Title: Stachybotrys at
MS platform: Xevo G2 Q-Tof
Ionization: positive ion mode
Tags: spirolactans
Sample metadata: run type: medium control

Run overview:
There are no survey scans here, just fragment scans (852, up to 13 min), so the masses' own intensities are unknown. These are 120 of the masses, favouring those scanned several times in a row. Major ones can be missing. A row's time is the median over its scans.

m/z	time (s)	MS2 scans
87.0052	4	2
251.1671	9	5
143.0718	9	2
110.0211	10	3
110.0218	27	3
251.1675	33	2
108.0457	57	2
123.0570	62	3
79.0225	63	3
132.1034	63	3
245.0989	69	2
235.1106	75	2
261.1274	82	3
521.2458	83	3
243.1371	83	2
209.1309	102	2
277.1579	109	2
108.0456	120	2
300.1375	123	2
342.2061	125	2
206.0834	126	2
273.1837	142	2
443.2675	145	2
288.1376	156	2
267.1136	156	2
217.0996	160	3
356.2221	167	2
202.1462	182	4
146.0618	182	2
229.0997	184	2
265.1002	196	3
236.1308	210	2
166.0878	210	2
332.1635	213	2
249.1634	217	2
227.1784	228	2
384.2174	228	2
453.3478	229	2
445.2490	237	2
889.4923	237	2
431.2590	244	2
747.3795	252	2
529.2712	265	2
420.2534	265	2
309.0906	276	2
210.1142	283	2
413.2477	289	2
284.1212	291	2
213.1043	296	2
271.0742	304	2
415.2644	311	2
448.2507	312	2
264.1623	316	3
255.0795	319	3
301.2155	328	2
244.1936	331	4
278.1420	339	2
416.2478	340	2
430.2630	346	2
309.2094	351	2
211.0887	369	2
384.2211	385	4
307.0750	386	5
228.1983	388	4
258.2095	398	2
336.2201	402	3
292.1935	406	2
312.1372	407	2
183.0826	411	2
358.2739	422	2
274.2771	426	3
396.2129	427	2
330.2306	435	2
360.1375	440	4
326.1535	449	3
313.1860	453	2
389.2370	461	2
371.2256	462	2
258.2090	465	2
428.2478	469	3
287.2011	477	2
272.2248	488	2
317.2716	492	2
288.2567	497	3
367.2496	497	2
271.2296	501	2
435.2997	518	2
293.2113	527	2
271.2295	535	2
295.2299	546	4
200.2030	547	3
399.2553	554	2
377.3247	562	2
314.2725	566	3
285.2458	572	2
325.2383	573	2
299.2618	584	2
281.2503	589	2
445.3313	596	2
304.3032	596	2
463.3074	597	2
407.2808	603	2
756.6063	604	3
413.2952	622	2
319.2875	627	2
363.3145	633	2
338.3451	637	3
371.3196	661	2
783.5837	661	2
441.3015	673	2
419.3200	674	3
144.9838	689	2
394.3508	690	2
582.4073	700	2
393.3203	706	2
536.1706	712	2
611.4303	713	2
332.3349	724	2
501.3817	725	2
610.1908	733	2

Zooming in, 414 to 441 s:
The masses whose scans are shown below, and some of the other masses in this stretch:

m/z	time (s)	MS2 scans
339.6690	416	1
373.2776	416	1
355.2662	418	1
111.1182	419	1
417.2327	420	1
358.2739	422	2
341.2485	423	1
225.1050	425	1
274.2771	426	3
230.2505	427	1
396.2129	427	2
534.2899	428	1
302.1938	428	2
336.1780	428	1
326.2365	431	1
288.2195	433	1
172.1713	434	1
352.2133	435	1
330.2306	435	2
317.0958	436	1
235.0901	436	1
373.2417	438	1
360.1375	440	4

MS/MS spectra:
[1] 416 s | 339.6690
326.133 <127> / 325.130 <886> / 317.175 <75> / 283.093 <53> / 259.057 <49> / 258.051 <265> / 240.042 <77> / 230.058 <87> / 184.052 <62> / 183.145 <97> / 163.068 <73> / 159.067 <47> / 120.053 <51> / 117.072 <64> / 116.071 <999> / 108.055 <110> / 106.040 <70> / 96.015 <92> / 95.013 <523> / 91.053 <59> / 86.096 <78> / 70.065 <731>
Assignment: By mass alone: 116.071 C5H10NO2+, 108.055 C5H6N3+, 95.013 C5H3O2+, 86.096 C5H12N+, 70.065 C4H8N+. Possible markers: 70.065 (proline immonium). No confident formula. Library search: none.

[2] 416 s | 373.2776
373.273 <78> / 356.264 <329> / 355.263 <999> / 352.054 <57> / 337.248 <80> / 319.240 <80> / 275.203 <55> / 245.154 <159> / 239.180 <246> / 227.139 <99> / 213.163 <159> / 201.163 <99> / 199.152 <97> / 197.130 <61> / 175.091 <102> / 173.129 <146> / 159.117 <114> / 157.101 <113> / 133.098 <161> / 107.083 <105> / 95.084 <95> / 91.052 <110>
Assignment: Composition C24H37O3+; not identified further. Class: Steroids and steroid derivatives.
Peak assignments: 157.101 C12H13+; 159.117 C12H15+; 201.163 C15H21+; 213.163 C16H21+; 239.180 C18H23+; 245.154 C16H21O2+; 319.240 C24H31+; 355.263 C24H35O2+; 373.273 precursor

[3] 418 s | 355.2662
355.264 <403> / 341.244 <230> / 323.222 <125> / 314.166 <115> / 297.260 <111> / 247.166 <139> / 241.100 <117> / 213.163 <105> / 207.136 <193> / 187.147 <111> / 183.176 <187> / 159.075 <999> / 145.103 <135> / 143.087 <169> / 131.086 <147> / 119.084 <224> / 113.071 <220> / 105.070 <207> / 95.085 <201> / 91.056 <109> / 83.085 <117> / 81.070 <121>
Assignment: Ion formula probably C24H35O2+.

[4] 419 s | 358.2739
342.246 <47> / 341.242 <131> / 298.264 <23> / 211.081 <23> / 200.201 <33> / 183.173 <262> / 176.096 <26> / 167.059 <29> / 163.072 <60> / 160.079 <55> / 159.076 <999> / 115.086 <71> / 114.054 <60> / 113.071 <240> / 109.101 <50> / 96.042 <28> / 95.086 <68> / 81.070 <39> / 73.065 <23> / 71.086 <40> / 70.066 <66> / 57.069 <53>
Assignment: Tentatively Citrulline-C12:0, CCCCCCCCCCCC(=O)NC(CCCNC(N)=O)C(=O)O or a related isomer (C18H35N3O4, [M+H]+). The candidate was generated in silico. Class: Carboxylic acids and derivatives.
Peak assignments: 57.069 C4H9+; 70.066 C4H8N+; 71.086 C5H11+; 95.086 C7H11+; 109.101 C8H13+; 113.071 C5H9N2O+; 114.054 C5H8NO2+; 115.086 C5H11N2O+; 159.076 C6H11N2O3+; 163.072 C5H11N2O4+; 183.173 C12H23O+; 341.242 C18H33N2O4+

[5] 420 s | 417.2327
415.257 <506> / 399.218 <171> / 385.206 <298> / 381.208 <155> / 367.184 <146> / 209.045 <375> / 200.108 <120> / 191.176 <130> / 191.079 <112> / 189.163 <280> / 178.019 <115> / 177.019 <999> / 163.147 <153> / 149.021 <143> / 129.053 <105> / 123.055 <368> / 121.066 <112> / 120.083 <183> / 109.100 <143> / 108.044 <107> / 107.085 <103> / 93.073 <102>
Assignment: Neutral losses: H2O to 399.218, 2 H2O to 381.208. By mass alone: 107.085 C8H11+. No confident formula. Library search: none.

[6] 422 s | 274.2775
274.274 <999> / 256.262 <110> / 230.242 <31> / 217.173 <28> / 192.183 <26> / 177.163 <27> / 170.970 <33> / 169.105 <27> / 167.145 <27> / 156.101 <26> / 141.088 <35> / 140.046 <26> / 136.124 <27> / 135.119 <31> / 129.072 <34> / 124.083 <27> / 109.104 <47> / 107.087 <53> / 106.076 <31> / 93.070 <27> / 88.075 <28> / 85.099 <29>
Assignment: Ion formula probably C16H36NO2+.

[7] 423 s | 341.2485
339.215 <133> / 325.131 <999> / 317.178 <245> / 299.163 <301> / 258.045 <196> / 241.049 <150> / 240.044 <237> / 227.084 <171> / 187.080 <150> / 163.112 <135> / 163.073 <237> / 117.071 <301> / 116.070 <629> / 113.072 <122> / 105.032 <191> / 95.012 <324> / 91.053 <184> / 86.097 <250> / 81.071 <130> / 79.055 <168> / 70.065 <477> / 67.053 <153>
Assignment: Appears at about the same time as scan 4, and together they fit one molecule, C18H35N3O4, as [M+H]+ there and [M+H-NH3]+ here. Without that clue: By mass alone: 163.112 C11H15O+, 116.070 C5H10NO2+, 95.012 C5H3O2+, 91.053 C7H7+, 81.071 C6H9+, 79.055 C6H7+, 70.065 C4H8N+. Possible markers: 91.053 (benzyl or tropylium), 70.065 (proline immonium). No confident formula. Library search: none.

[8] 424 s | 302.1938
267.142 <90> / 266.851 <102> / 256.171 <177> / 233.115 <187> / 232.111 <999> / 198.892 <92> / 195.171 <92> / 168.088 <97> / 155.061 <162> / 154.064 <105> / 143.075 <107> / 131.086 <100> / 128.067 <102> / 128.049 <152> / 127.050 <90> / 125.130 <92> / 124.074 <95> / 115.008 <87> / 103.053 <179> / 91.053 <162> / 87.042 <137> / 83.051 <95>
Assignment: By mass alone: 131.086 C10H11+, 128.049 C9H6N+, 103.053 C8H7+. Tentative formulas, best first: C22H24N+, score 0.50. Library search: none.

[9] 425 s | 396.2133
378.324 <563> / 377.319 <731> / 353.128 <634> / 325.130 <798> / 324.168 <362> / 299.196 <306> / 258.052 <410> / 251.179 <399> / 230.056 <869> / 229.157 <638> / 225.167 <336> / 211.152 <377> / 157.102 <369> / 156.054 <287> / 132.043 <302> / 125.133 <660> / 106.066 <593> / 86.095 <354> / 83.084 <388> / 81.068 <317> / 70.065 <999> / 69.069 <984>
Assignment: By mass alone: 157.102 C12H13+, 125.133 C9H17+, 86.095 C5H12N+, 83.084 C6H11+, 70.065 C4H8N+, 69.069 C5H9+. Possible markers: 86.095 (leucine or isoleucine immonium), 70.065 (proline immonium). No confident formula. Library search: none.

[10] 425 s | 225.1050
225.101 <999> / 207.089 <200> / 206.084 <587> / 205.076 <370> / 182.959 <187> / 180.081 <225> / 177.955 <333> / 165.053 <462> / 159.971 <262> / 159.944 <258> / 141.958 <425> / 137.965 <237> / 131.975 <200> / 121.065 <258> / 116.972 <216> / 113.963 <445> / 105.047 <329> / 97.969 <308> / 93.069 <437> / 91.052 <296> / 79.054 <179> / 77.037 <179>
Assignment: Neutral losses: CH3NO to 180.081. By mass alone: 121.065 C8H9O+, 79.054 C6H7+. No confident formula. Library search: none.

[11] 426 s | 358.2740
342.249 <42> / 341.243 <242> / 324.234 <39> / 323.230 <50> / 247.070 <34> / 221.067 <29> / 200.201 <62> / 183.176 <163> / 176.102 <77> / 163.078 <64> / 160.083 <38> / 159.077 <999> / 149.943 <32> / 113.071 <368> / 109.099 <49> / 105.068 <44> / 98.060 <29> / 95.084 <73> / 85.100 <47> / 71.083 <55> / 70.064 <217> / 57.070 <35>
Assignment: Tentatively Citrulline-C12:0, CCCCCCCCCCCC(=O)NC(CCCNC(N)=O)C(=O)O or a related isomer (C18H35N3O4, [M+H]+). The candidate was generated in silico.
Peak assignments: 70.064 C4H8N+; 85.100 C6H13+; 95.084 C7H11+; 113.071 C5H9N2O+; 159.077 C6H11N2O3+; 176.102 C6H14N3O3+; 200.201 C12H26NO+; 323.230 C18H31N2O3+; 341.243 C18H33N2O4+

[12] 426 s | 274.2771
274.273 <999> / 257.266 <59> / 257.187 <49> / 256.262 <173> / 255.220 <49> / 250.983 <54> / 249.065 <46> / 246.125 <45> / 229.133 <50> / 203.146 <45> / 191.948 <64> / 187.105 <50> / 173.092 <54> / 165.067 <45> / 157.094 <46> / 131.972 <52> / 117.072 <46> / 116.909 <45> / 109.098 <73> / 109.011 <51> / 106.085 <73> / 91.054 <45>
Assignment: Ion formula probably C16H36NO2+.

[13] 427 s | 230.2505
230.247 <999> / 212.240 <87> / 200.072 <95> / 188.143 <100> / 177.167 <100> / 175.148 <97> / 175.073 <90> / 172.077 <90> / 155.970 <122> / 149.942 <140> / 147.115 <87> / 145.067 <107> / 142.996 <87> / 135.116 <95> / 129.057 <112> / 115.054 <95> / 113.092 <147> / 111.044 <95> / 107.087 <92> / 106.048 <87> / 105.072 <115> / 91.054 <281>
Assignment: Ion formula probably C14H32NO+.

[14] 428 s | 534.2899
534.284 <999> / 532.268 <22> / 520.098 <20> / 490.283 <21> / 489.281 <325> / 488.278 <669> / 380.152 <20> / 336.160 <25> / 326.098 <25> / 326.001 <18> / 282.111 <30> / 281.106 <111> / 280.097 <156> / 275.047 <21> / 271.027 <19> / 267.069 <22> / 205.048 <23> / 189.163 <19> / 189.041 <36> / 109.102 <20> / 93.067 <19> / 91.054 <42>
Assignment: Tentatively CC1CCC2C(C)(C)C(O)CCC2(C)C12Cc1c(O)cc3c(c1O2)CN(C(Cc1ccccc1)C(=O)O)C3=O or a related isomer (C32H39NO6, [M+H]+).
Chance of each structure for C32H39NO6 [M+H]+: CC1CCC2C(C)(C)C(O)CCC2(C)C12Cc1c(O)cc3c(c1O2)CN(C(Cc1ccccc1)C(=O)O)C3=O, p=0.40; CC1CCC2C(C)(C)C(O)CCC23Oc2c(c(OCc4ccccc4)cc4c2CN(CC(=O)O)C4=O)CC13C, p=0.17; something else, p=0.43
Peak assignments: 91.054 C7H7+; 280.097 C17H14NO3+; 488.278 C31H38NO4+; 534.284 precursor

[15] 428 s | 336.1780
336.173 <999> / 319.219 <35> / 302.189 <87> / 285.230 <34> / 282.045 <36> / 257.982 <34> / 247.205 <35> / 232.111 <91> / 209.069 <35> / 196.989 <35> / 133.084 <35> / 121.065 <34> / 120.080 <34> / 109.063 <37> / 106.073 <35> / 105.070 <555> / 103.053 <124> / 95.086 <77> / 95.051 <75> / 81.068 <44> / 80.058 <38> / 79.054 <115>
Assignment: By mass alone: 120.080 C8H10N+, 105.070 C8H9+, 103.053 C8H7+, 95.086 C7H11+, 79.054 C6H7+. No confident formula. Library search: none.

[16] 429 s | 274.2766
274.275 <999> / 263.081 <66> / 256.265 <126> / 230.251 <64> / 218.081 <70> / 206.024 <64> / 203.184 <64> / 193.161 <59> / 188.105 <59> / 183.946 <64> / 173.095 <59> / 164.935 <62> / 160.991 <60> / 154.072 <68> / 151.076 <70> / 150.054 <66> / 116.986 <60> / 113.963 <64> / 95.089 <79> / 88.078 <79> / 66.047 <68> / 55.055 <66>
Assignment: Ion formula probably C16H36NO2+.

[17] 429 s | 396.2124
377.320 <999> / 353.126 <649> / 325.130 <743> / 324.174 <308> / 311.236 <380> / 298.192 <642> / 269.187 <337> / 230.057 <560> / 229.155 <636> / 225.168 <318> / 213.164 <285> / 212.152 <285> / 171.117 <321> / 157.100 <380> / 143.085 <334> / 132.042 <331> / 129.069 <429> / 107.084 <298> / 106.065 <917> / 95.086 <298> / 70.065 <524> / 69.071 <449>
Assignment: By mass alone: 171.117 C13H15+, 157.100 C12H13+, 143.085 C11H11+, 106.065 C7H8N+, 95.086 C7H11+, 70.065 C4H8N+, 69.071 C5H9+. Possible markers: 70.065 (proline immonium). No confident formula. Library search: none.

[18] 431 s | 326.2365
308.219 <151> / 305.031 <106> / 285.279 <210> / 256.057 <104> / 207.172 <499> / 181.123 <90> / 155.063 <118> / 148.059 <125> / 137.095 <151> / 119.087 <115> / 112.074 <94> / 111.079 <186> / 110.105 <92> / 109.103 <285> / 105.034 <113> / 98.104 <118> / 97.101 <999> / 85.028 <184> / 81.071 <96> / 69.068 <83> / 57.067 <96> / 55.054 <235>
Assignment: Composition C18H32NO4+; not identified further. This scan alone may not settle the call.

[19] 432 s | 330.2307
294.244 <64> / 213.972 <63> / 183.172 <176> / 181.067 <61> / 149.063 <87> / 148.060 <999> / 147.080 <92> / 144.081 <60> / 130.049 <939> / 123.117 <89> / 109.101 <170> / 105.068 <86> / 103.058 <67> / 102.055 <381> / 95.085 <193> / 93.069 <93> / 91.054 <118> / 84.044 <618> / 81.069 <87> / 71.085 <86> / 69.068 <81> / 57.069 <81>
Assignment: [M+H]+ of C17H31NO5; probably glutamate dodecanoic acid, CCCCCCCCCCCC(=O)NC(CCC(=O)O)C(=O)O or a near isomer. Class: Carboxylic acids and derivatives.
Peak assignments: 57.069 C4H9+; 71.085 C5H11+; 81.069 C6H9+; 84.044 C4H6NO+; 91.054 C7H7+; 93.069 C7H9+; 95.085 C7H11+; 102.055 C4H8NO2+; 109.101 C8H13+; 123.117 C9H15+; 130.049 C5H8NO3+; 144.081 C10H10N+; 147.080 C10H11O+; 148.060 C5H10NO4+

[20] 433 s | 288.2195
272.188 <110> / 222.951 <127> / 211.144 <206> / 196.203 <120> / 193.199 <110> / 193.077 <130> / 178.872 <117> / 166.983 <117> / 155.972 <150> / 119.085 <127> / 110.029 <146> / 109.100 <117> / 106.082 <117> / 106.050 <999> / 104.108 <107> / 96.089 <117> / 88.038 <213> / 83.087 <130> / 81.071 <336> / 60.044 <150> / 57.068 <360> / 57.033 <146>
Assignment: Composition C15H30NO4+; not identified further.

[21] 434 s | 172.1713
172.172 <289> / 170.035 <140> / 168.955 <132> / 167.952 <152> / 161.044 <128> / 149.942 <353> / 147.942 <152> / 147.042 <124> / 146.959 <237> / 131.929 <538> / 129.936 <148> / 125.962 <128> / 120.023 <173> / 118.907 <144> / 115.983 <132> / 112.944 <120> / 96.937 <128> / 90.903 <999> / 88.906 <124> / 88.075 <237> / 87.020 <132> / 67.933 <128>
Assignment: Ion formula probably C10H22NO+. Some main peaks are unassigned, so the spectrum may be mixed.

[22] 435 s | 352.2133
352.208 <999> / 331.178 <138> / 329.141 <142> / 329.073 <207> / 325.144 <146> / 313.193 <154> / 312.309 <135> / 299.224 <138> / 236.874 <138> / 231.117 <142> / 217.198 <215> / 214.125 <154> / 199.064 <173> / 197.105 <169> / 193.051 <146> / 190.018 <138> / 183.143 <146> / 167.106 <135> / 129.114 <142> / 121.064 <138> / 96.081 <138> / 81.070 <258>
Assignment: Elutes with scan 19, and together they fit one molecule, C17H31NO5, as [M+H]+ there and [M+Na]+ here. The ion is then C17H31NNaO5+.

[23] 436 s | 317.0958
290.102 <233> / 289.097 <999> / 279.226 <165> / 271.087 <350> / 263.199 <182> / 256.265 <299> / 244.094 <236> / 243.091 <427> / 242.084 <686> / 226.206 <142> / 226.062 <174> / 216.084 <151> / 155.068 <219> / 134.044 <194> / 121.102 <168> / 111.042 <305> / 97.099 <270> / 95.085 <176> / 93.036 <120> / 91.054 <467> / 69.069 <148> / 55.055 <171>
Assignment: Neutral losses: CO to 289.097, CH2O2 to 271.087, C2H2O3 to 243.091. By mass alone: 121.102 C9H13+, 95.085 C7H11+, 91.054 C7H7+, 69.069 C5H9+, 55.055 C4H7+. Possible markers: 91.054 (benzyl or tropylium). No confident formula. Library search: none.

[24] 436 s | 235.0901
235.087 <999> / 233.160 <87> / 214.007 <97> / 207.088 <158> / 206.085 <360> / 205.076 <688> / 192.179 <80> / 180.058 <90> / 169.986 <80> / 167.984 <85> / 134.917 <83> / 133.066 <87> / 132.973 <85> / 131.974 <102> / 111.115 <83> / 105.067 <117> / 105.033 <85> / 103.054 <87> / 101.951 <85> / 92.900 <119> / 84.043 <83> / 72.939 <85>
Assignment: Neutral losses: CH2O to 205.076. By mass alone: 103.054 C8H7+. Tentative formulas, best first: C15H11N2O+, score 0.21. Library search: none.

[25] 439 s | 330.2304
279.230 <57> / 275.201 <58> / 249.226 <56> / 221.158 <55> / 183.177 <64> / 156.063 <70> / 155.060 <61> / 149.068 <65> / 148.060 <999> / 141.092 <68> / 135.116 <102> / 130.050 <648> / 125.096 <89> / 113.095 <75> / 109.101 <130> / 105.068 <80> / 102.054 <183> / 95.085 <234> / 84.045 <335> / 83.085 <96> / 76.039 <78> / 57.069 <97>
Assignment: [M+H]+ of C17H31NO5; probably glutamate dodecanoic acid, CCCCCCCCCCCC(=O)NC(CCC(=O)O)C(=O)O or a near isomer. Class: Carboxylic acids and derivatives.
Peak assignments: 57.069 C4H9+; 76.039 C2H6NO2+; 83.085 C6H11+; 84.045 C4H6NO+; 95.085 C7H11+; 102.054 C4H8NO2+; 109.101 C8H13+; 113.095 C7H13O+; 125.096 C8H13O+; 130.050 C5H8NO3+; 135.116 C10H15+; 148.060 C5H10NO4+

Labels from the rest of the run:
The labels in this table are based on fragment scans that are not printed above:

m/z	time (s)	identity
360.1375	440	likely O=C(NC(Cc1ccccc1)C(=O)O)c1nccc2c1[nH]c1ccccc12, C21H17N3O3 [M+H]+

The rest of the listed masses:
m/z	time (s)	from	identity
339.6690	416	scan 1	unassigned
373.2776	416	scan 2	C24H37O3+
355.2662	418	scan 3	tentatively C24H35O2+
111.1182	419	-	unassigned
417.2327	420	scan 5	unassigned
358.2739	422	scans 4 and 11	tentatively Citrulline-C12:0 or an isomer, C18H35N3O4 [M+H]+
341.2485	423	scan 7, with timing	probably [M+H-NH3]+ of the molecule that gives 358.2739 (tentatively Citrulline-C12:0 or an isomer)
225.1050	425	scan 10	unassigned
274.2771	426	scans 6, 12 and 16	tentatively C16H36NO2+
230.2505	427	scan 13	tentatively C14H32NO+
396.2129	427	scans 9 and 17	unassigned
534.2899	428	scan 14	tentatively CC1CCC2C(C)(C)C(O)CCC2(C)C12Cc1c(O)cc3c(c1O2)CN(C(Cc1ccccc1)C(=O)O)C3=O or an isomer, C32H39NO6 [M+H]+
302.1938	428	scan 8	unassigned
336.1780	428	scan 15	unassigned
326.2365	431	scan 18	probably C18H32NO4+
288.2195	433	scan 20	probably C15H30NO4+
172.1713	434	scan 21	tentatively C10H22NO+ (the spectrum may be mixed)
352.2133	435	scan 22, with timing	probably [M+Na]+ of the molecule that gives 330.2306 (likely glutamate dodecanoic acid or an isomer)
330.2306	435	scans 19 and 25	likely glutamate dodecanoic acid or an isomer, C17H31NO5 [M+H]+
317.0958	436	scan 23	unassigned
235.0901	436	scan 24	unassigned
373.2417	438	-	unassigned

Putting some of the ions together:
- At 422 s, 2 masses probably come from one molecule, tentatively Citrulline-C12:0 or an isomer (C18H35N3O4): 358.2739 [M+H]+ and 341.2485 [M+H-NH3]+.
- At 435 s, 2 masses probably come from one molecule, likely glutamate dodecanoic acid or an isomer (C17H31NO5): 330.2306 [M+H]+ and 352.2133 [M+Na]+.